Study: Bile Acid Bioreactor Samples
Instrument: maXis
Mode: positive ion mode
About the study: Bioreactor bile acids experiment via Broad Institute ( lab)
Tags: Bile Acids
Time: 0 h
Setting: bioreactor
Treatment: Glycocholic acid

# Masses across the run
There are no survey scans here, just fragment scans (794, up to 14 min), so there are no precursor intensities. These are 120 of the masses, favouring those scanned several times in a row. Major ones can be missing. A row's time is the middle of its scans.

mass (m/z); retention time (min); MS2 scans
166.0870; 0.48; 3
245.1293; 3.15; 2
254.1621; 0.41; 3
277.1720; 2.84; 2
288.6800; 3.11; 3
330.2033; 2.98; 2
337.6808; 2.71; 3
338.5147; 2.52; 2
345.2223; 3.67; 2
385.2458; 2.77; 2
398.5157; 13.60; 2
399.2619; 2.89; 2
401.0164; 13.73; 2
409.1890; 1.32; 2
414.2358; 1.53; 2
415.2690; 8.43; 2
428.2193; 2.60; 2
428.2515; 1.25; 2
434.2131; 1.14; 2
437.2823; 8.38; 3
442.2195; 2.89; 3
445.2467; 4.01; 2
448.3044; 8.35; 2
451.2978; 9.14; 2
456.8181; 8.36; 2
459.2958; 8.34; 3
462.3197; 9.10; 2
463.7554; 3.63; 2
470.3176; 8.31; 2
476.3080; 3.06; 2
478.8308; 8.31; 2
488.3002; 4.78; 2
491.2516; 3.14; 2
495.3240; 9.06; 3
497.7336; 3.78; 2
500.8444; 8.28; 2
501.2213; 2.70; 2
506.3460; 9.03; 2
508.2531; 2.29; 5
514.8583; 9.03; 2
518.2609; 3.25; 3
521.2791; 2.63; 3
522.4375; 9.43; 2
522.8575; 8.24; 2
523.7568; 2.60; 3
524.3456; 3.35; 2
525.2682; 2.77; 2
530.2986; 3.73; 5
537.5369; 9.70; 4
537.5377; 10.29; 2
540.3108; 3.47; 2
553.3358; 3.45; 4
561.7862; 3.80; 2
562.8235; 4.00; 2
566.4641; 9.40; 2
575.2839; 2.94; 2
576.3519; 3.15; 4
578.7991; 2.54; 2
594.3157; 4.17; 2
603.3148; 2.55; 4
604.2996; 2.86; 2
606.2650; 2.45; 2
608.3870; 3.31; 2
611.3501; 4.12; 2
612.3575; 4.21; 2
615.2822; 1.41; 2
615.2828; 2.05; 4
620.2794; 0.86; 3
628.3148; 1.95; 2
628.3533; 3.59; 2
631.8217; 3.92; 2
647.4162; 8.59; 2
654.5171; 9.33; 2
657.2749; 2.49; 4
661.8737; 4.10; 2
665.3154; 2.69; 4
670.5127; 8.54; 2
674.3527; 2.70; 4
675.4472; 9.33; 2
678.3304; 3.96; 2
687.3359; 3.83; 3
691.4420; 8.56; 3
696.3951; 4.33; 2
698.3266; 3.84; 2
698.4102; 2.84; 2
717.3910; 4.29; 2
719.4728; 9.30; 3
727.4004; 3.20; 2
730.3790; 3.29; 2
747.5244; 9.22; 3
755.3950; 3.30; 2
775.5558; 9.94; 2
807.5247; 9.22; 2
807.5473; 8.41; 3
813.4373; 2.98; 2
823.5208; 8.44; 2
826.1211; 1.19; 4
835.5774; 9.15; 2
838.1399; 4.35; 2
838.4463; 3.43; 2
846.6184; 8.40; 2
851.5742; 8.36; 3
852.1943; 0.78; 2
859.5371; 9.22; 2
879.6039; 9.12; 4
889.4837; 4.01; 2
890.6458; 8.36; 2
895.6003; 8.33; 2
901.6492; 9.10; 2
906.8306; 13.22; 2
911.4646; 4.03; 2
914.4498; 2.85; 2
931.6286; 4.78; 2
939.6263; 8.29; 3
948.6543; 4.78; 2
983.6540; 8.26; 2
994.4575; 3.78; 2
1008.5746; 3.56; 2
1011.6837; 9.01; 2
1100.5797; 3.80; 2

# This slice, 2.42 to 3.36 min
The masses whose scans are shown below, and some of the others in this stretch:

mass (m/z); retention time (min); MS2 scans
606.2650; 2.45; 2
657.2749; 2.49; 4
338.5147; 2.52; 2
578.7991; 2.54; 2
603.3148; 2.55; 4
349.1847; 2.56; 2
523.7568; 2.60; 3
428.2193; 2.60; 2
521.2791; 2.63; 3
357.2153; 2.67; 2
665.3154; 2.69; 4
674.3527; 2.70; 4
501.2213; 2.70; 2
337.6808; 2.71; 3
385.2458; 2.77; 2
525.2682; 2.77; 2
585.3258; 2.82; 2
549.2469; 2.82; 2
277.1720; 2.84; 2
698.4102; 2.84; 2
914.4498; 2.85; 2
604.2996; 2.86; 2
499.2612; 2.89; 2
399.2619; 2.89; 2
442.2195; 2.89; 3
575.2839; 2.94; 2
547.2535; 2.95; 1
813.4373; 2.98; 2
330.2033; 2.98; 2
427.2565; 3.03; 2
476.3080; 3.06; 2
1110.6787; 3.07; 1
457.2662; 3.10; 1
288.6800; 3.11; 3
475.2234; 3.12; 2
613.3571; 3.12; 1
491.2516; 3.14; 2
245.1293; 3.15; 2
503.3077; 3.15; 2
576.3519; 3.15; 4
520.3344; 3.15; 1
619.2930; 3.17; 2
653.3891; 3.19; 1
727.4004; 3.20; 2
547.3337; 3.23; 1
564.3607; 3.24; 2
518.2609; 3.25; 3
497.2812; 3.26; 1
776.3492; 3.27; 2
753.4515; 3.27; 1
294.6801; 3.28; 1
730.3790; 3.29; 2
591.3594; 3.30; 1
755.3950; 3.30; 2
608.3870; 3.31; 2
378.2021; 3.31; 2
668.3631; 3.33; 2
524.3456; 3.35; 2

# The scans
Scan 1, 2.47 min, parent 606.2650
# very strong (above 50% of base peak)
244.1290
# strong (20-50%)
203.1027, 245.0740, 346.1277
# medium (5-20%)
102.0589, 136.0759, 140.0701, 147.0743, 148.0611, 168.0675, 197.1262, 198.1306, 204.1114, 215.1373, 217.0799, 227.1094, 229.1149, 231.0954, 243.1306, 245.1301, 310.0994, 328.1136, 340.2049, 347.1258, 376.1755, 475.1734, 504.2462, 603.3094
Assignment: Likely formula C24H39N5O13 ([M+H]+, ion C24H40N5O13+). This scan alone may not settle the call.
Assigned peaks: m/z 475.1734 C23H27N2O9+ | m/z 347.1258 C10H23N2O11+ | m/z 346.1277 C13H20N3O8+ | m/z 340.2049 C13H30N3O7+ | m/z 244.1290 C10H18N3O4+ | m/z 243.1306 C6H19N4O6+ | m/z 229.1149 C5H17N4O6+ | m/z 203.1027 C8H15N2O4+ | m/z 140.0701 C7H10NO2+ | m/z 136.0759 C8H10NO+

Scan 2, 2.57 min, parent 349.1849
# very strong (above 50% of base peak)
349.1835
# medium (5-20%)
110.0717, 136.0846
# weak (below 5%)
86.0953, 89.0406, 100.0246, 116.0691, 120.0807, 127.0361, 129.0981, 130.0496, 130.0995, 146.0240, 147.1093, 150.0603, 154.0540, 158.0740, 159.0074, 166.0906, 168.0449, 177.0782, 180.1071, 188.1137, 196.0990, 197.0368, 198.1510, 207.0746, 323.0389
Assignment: Small ions: 116.0691 C5H10NO2+, 86.0953 C5H12N+. Formula: undetermined. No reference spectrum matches.

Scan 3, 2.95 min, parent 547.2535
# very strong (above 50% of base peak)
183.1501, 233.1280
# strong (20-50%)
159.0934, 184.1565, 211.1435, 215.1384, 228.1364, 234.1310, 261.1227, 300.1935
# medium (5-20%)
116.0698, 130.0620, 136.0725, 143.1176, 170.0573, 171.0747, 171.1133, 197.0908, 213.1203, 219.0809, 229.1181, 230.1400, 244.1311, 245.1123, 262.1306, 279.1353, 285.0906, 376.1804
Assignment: Small ions: 116.0698 C5H10NO2+. Formula: undetermined. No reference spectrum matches.

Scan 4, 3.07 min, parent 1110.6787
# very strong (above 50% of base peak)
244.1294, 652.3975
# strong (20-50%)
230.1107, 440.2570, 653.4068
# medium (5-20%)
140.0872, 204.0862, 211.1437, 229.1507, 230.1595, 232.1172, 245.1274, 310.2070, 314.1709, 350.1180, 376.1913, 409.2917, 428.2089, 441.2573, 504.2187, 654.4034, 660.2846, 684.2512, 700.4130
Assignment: Composition C48H104NO26+; not identified further. Another ion of the same compound would help confirm this.

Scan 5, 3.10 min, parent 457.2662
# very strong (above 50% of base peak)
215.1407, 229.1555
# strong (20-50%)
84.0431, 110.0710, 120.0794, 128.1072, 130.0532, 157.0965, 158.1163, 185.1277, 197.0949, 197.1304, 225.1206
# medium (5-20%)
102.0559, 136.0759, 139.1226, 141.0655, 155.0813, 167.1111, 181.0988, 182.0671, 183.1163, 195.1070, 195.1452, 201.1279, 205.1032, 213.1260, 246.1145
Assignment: Likely formula C21H36N4O7 ([M+H]+, ion C21H37N4O7+). This scan alone may not settle the call.
Assigned peaks: m/z 229.1555 C11H21N2O3+ | m/z 213.1260 C15H17O+ | m/z 205.1032 C16H13+ | m/z 201.1279 C14H17O+ | m/z 197.0949 C14H13O+ | m/z 195.1452 C6H19N4O3+ | m/z 195.1070 C5H15N4O4+ | m/z 185.1277 C9H17N2O2+ | m/z 183.1163 C14H15+ | m/z 182.0671 C5H12NO6+ | m/z 181.0988 C9H13N2O2+ | m/z 158.1163 C8H16NO2+ | m/z 157.0965 C7H13N2O2+ | m/z 155.0813 C7H11N2O2+ | m/z 141.0655 C6H9N2O2+ | m/z 139.1226 C8H15N2+ | m/z 136.0759 C8H10NO+ | m/z 128.1072 C7H14NO+ | m/z 120.0794 C8H10N+ | m/z 110.0710 C5H8N3+ | m/z 102.0559 C4H8NO2+

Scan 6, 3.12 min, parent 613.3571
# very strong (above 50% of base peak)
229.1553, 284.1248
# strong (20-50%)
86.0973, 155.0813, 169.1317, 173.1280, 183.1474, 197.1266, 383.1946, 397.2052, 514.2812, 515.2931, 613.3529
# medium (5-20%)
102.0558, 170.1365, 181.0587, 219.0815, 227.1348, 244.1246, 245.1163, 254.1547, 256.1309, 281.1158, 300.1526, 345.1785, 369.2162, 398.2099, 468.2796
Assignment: Small ions: 102.0558 C4H8NO2+, 86.0973 C5H12N+. Formula: undetermined. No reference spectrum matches.

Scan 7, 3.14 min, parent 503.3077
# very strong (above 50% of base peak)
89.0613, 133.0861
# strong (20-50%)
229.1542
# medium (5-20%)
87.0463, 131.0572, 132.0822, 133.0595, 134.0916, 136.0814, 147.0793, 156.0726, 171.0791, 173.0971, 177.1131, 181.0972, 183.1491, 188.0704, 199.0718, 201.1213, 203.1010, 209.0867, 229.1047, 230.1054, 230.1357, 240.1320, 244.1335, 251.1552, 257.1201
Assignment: Likely undecaethylene glycol, OCCOCCOCCOCCOCCOCCOCCOCCOCCOCCOCCO (C22H46O12, [M+H]+). Likely class: Organooxygen compounds.
Assigned peaks: m/z 229.1047 C11H17O5+ | m/z 177.1131 C8H17O4+ (piece *CCOCCOCCOCCO) | m/z 173.0971 C12H13O+ | m/z 171.0791 C12H11O+ | m/z 147.0793 C10H11O+ | m/z 133.0861 C6H13O3+ (piece *CCOCCOCCO) | m/z 89.0613 C4H9O2+ (piece *CCOCCO)
Candidates for C22H46O12 [M+H]+, with the chance of each: 0.83 undecaethylene glycol, OCCOCCOCCOCCOCCOCCOCCOCCOCCOCCOCCO | 0.17 not listed

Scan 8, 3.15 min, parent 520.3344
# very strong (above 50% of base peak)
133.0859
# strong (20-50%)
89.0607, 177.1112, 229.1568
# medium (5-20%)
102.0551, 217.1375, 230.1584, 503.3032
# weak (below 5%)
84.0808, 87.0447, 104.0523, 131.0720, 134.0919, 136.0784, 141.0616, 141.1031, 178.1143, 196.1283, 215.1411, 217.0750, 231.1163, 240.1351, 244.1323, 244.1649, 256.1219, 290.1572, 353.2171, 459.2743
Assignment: Comes out with scan 7, and together they fit one molecule, C22H46O12, as [M+H]+ there and [M+NH4]+ here. Likely undecaethylene glycol, OCCOCCOCCOCCOCCOCCOCCOCCOCCOCCOCCO (C22H46O12, [M+NH4]+).
Assigned peaks: m/z 503.3032 C22H47O12+ (loss of NH3) | m/z 229.1568 C16H21O+ | m/z 177.1112 C8H17O4+ (piece *CCOCCOCCOCCO) | m/z 133.0859 C6H13O3+ (piece *CCOCCOCCO) | m/z 89.0607 C4H9O2+ (piece *CCOCCO) | m/z 87.0447 C4H7O2+
Candidates for C22H46O12 [M+NH4]+, with the chance of each: 0.76 undecaethylene glycol, OCCOCCOCCOCCOCCOCCOCCOCCOCCOCCOCCO | 0.24 not listed

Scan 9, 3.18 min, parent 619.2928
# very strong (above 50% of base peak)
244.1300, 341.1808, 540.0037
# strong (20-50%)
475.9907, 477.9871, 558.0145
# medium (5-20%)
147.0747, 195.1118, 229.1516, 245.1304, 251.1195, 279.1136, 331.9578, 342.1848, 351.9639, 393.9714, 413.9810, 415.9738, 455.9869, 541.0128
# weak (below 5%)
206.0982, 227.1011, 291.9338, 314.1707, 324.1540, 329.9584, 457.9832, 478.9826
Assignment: Likely formula C29H42N6O7S ([M+H]+, ion C29H43N6O7S+).

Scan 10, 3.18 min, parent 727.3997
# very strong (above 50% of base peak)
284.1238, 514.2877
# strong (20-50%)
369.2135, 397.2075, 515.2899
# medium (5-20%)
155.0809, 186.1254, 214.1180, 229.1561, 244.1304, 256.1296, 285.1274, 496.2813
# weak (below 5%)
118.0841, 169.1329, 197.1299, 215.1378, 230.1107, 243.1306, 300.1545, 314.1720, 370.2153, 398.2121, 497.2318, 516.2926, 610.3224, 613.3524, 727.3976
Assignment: Tentative composition C32H55N8O11+.
Assigned peaks: m/z 727.3976 C32H55N8O11+ precursor | m/z 214.1180 C9H16N3O3+ | m/z 155.0809 C7H11N2O2+

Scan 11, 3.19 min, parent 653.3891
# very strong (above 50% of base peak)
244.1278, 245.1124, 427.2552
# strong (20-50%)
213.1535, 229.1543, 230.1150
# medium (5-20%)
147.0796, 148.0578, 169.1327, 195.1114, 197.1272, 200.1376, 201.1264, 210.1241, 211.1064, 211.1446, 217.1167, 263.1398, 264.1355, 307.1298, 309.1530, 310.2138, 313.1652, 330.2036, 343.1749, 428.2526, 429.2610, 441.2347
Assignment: Likely formula C31H52N6O9 ([M+H]+, ion C31H53N6O9+).
Assigned peaks: m/z 229.1543 C11H21N2O3+ | m/z 211.1446 C11H19N2O2+ | m/z 211.1064 C10H15N2O3+ | m/z 210.1241 C10H16N3O2+ | m/z 201.1264 C14H17O+ | m/z 197.1272 C10H17N2O2+ | m/z 169.1327 C9H17N2O+ | m/z 147.0796 C10H11O+
Candidates for C31H52N6O9 [M+H]+, with the chance of each: 0.33 CC(C)CC(NC(=O)C(N)C(C)C)C(=O)N1CCCC1C(=O)NC(C(=O)N1CCCC1C(=O)NC(CCC(=O)O)C(=O)O)C(C)C | 0.67 not listed

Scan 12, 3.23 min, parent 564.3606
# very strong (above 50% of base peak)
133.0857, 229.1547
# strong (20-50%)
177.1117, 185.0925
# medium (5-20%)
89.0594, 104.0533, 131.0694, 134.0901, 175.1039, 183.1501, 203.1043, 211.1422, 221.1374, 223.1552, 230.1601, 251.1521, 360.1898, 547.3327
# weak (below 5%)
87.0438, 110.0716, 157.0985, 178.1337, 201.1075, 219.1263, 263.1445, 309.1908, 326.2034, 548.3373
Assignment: Tentative composition C24H54NO13+. Some main peaks are unassigned, so the spectrum may be mixed.

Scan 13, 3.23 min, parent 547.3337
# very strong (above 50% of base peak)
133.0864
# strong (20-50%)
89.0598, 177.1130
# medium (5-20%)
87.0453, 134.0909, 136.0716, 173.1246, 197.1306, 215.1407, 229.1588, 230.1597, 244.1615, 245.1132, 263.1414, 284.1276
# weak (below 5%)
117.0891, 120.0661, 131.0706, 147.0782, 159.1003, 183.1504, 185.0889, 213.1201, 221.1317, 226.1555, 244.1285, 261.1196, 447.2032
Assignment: Likely dodecaethylene glycol, OCCOCCOCCOCCOCCOCCOCCOCCOCCOCCOCCOCCO (C24H50O13, [M+H]+).
Assigned peaks: m/z 447.2032 C17H35O13+ (loss of C7H16) | m/z 263.1414 C19H19O+ | m/z 229.1588 C16H21O+ | m/z 221.1317 C17H17+ | m/z 215.1407 C15H19O+ | m/z 197.1306 C15H17+ | m/z 177.1130 C8H17O4+ (piece *CCOCCOCCOCCO) | m/z 159.1003 C8H15O3+ | m/z 133.0864 C6H13O3+ (piece *CCOCCOCCO) | m/z 117.0891 C6H13O2+ | m/z 89.0598 C4H9O2+ (piece *CCOCCO) | m/z 87.0453 C4H7O2+
Candidates for C24H50O13 [M+H]+, with the chance of each: 0.84 dodecaethylene glycol, OCCOCCOCCOCCOCCOCCOCCOCCOCCOCCOCCOCCO | 0.16 not listed

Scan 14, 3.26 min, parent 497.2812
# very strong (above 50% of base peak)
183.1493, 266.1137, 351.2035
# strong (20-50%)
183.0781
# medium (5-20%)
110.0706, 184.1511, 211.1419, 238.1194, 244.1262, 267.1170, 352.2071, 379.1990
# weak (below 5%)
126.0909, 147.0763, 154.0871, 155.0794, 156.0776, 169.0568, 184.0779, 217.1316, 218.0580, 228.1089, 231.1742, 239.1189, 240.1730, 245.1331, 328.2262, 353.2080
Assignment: Likely formula C23H37N5O7 ([M+H]+, ion C23H38N5O7+). Likely class: Polypeptides. What was isolated is the M+1 isotope of that ion.

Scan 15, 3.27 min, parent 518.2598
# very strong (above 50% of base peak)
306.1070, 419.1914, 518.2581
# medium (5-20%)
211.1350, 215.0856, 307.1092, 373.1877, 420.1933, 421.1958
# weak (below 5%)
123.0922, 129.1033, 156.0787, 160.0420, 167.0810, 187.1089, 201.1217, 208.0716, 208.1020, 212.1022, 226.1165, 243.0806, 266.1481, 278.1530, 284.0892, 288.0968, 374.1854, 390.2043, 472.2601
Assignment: Likely formula C23H37N5O7 ([M+Na]+, ion C23H37N5NaO7+).
Assigned peaks: m/z 518.2581 C23H37N5NaO7+ precursor | m/z 156.0787 C9H11NNa+ | m/z 123.0922 C7H11N2+

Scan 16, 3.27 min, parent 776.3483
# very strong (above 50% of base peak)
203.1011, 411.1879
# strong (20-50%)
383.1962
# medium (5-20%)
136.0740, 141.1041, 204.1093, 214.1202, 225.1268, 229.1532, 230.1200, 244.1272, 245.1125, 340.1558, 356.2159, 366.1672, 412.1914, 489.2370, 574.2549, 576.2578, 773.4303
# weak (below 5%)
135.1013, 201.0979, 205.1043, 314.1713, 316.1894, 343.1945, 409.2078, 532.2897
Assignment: Likely formula C35H49N7O13 ([M+H]+, ion C35H50N7O13+). Likely class: Polypeptides. This scan alone may not settle the call.
Assigned peaks: m/z 229.1532 C11H21N2O3+ | m/z 225.1268 C16H17O+ | m/z 204.1093 C6H14N5O3+

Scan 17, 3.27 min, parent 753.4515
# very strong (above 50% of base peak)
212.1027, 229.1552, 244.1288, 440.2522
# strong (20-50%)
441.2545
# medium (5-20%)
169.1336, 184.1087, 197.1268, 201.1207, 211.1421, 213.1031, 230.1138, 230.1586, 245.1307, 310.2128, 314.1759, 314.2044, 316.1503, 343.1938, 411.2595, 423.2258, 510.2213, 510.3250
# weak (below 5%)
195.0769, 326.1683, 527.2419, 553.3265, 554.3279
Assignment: Likely formula C35H60N8O10 ([M+H]+, ion C35H61N8O10+).
Assigned peaks: m/z 527.2419 C22H35N6O9+ | m/z 510.2213 C22H32N5O9+ | m/z 229.1552 C11H21N2O3+ | m/z 212.1027 C9H14N3O3+ | m/z 195.0769 C9H11N2O3+ | m/z 184.1087 C8H14N3O2+ | m/z 169.1336 C9H17N2O+

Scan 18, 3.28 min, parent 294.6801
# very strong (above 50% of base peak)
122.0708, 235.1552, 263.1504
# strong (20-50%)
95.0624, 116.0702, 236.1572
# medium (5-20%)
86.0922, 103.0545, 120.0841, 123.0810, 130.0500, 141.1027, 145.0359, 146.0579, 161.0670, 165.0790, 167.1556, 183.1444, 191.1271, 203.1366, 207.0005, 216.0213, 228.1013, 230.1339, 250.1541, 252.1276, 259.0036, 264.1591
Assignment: Formula: undetermined. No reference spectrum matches.

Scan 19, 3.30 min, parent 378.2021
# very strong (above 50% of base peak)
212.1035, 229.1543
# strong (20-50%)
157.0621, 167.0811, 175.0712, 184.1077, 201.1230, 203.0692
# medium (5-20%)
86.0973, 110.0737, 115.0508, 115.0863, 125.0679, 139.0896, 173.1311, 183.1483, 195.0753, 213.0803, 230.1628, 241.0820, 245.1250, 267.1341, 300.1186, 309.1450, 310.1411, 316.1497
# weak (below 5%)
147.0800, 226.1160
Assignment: Likely magnesium adduct ion: MgC18H30N2O5+.

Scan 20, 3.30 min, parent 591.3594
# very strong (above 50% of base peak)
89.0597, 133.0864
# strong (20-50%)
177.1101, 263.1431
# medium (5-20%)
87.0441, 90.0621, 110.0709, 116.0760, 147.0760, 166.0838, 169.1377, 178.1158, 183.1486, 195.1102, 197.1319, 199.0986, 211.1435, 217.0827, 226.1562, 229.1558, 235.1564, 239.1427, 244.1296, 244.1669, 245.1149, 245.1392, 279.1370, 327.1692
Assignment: Likely HO-PEG13-OH, OCCOCCOCCOCCOCCOCCOCCOCCOCCOCCOCCOCCOCCO (C26H54O14, [M+H]+). Likely class: Organooxygen compounds.
Assigned peaks: m/z 279.1370 C19H19O2+ | m/z 263.1431 C19H19O+ | m/z 245.1392 C12H21O5+ | m/z 245.1149 C15H17O3+ | m/z 239.1427 C17H19O+ | m/z 235.1564 C11H23O5+ | m/z 199.0986 C10H15O4+ | m/z 197.1319 C15H17+ | m/z 177.1101 C8H17O4+ (piece *CCOCCOCCOCCO) | m/z 133.0864 C6H13O3+ (piece *CCOCCOCCO) | m/z 89.0597 C4H9O2+ (piece *CCOCCO) | m/z 87.0441 C4H7O2+
Candidates for C26H54O14 [M+H]+, with the chance of each: 0.83 HO-PEG13-OH, OCCOCCOCCOCCOCCOCCOCCOCCOCCOCCOCCOCCOCCO | 0.17 not listed

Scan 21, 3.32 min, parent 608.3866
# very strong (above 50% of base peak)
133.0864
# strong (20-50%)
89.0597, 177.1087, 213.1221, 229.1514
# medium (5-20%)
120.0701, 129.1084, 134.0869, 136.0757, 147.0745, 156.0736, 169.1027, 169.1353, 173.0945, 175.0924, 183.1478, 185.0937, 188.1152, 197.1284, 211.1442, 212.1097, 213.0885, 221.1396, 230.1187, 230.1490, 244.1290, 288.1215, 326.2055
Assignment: Comes out with scan 20, and together they fit one molecule, C26H54O14, as [M+H]+ there and [M+NH4]+ here. C26H54O14, seen as [M+NH4]+; assigned to HO-PEG13-OH, OCCOCCOCCOCCOCCOCCOCCOCCOCCOCCOCCOCCOCCO. This scan alone may not settle the call.
Assigned peaks: m/z 288.1215 C16H18NO4+ | m/z 230.1187 C14H16NO2+ | m/z 221.1396 C10H21O5+ (piece *CCOCCOCCOCCOCCO) | m/z 213.0885 C14H13O2+ | m/z 173.0945 C12H13O+ | m/z 169.1027 C13H13+ | m/z 133.0864 C6H13O3+ (piece *CCOCCOCCO) | m/z 89.0597 C4H9O2+ (piece *CCOCCO)
Candidates for C26H54O14 [M+NH4]+, with the chance of each: 0.93 HO-PEG13-OH, OCCOCCOCCOCCOCCOCCOCCOCCOCCOCCOCCOCCOCCO | 0.07 not listed

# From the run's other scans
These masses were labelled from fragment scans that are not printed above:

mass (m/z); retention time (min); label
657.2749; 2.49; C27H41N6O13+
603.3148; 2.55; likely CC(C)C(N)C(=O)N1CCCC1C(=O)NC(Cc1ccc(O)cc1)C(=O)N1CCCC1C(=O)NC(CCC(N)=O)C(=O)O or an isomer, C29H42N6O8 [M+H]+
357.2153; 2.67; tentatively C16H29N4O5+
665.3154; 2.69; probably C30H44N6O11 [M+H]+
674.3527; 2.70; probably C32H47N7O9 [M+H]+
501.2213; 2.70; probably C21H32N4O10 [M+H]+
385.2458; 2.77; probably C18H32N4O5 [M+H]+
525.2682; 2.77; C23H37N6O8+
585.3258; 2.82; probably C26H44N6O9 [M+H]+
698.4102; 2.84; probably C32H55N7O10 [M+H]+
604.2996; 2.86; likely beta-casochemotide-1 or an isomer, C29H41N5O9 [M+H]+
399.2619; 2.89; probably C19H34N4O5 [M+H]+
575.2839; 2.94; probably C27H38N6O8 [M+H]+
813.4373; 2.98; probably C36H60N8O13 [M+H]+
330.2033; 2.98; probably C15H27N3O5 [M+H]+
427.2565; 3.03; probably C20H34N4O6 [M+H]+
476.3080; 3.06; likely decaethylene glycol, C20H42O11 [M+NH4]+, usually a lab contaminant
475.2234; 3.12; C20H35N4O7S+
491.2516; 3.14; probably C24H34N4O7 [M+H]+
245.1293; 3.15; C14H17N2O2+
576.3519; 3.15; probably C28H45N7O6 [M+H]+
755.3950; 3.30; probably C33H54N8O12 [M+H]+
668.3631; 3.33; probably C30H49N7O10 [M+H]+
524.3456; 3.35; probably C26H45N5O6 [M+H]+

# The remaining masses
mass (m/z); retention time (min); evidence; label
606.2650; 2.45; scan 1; probably C24H39N5O13 [M+H]+
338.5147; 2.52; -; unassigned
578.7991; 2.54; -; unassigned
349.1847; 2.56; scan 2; unassigned
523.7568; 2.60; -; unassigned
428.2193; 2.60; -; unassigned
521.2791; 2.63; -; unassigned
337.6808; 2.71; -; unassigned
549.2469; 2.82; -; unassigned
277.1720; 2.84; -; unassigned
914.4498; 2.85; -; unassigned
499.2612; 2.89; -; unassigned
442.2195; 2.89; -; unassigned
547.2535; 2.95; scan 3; unassigned
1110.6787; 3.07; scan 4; probably C48H104NO26+
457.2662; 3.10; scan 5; probably C21H36N4O7 [M+H]+
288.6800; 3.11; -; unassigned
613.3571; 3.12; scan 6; unassigned
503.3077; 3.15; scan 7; likely undecaethylene glycol, C22H46O12 [M+H]+, usually a lab contaminant
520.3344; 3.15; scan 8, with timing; probably [M+NH4]+ of the molecule that gives 503.3077 (likely undecaethylene glycol), usually a lab contaminant
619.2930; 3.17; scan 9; probably C29H42N6O7S [M+H]+
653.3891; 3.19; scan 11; probably C31H52N6O9 [M+H]+
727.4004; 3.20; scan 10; tentatively C32H55N8O11+
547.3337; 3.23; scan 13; likely dodecaethylene glycol, C24H50O13 [M+H]+, usually a lab contaminant
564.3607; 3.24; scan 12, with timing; probably [M+NH4]+ of the molecule that gives 547.3337 (likely dodecaethylene glycol), usually a lab contaminant
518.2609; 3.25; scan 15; probably C23H37N5O7 [M+Na]+
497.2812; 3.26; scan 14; perhaps an isotope peak of C23H38N5O7+
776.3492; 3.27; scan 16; probably C35H49N7O13 [M+H]+
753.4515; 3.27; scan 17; probably C35H60N8O10 [M+H]+
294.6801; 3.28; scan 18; unassigned
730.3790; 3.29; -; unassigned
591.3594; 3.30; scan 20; likely HO-PEG13-OH, C26H54O14 [M+H]+, usually a lab contaminant
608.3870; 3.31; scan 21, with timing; probably [M+NH4]+ of the molecule that gives 591.3594 (likely HO-PEG13-OH), usually a lab contaminant
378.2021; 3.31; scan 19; probably a magnesium adduct ion

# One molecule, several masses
- At 3.15 min, 2 masses probably come from one molecule, likely undecaethylene glycol (C22H46O12), usually a lab contaminant: 503.3077 [M+H]+ and 520.3344 [M+NH4]+.
- At 3.23 min, 2 masses probably come from one molecule, likely dodecaethylene glycol (C24H50O13), usually a lab contaminant: 547.3337 [M+H]+ and 564.3607 [M+NH4]+.
- At 3.30 min, 2 masses probably come from one molecule, likely HO-PEG13-OH (C26H54O14), usually a lab contaminant: 591.3594 [M+H]+ and 608.3870 [M+NH4]+.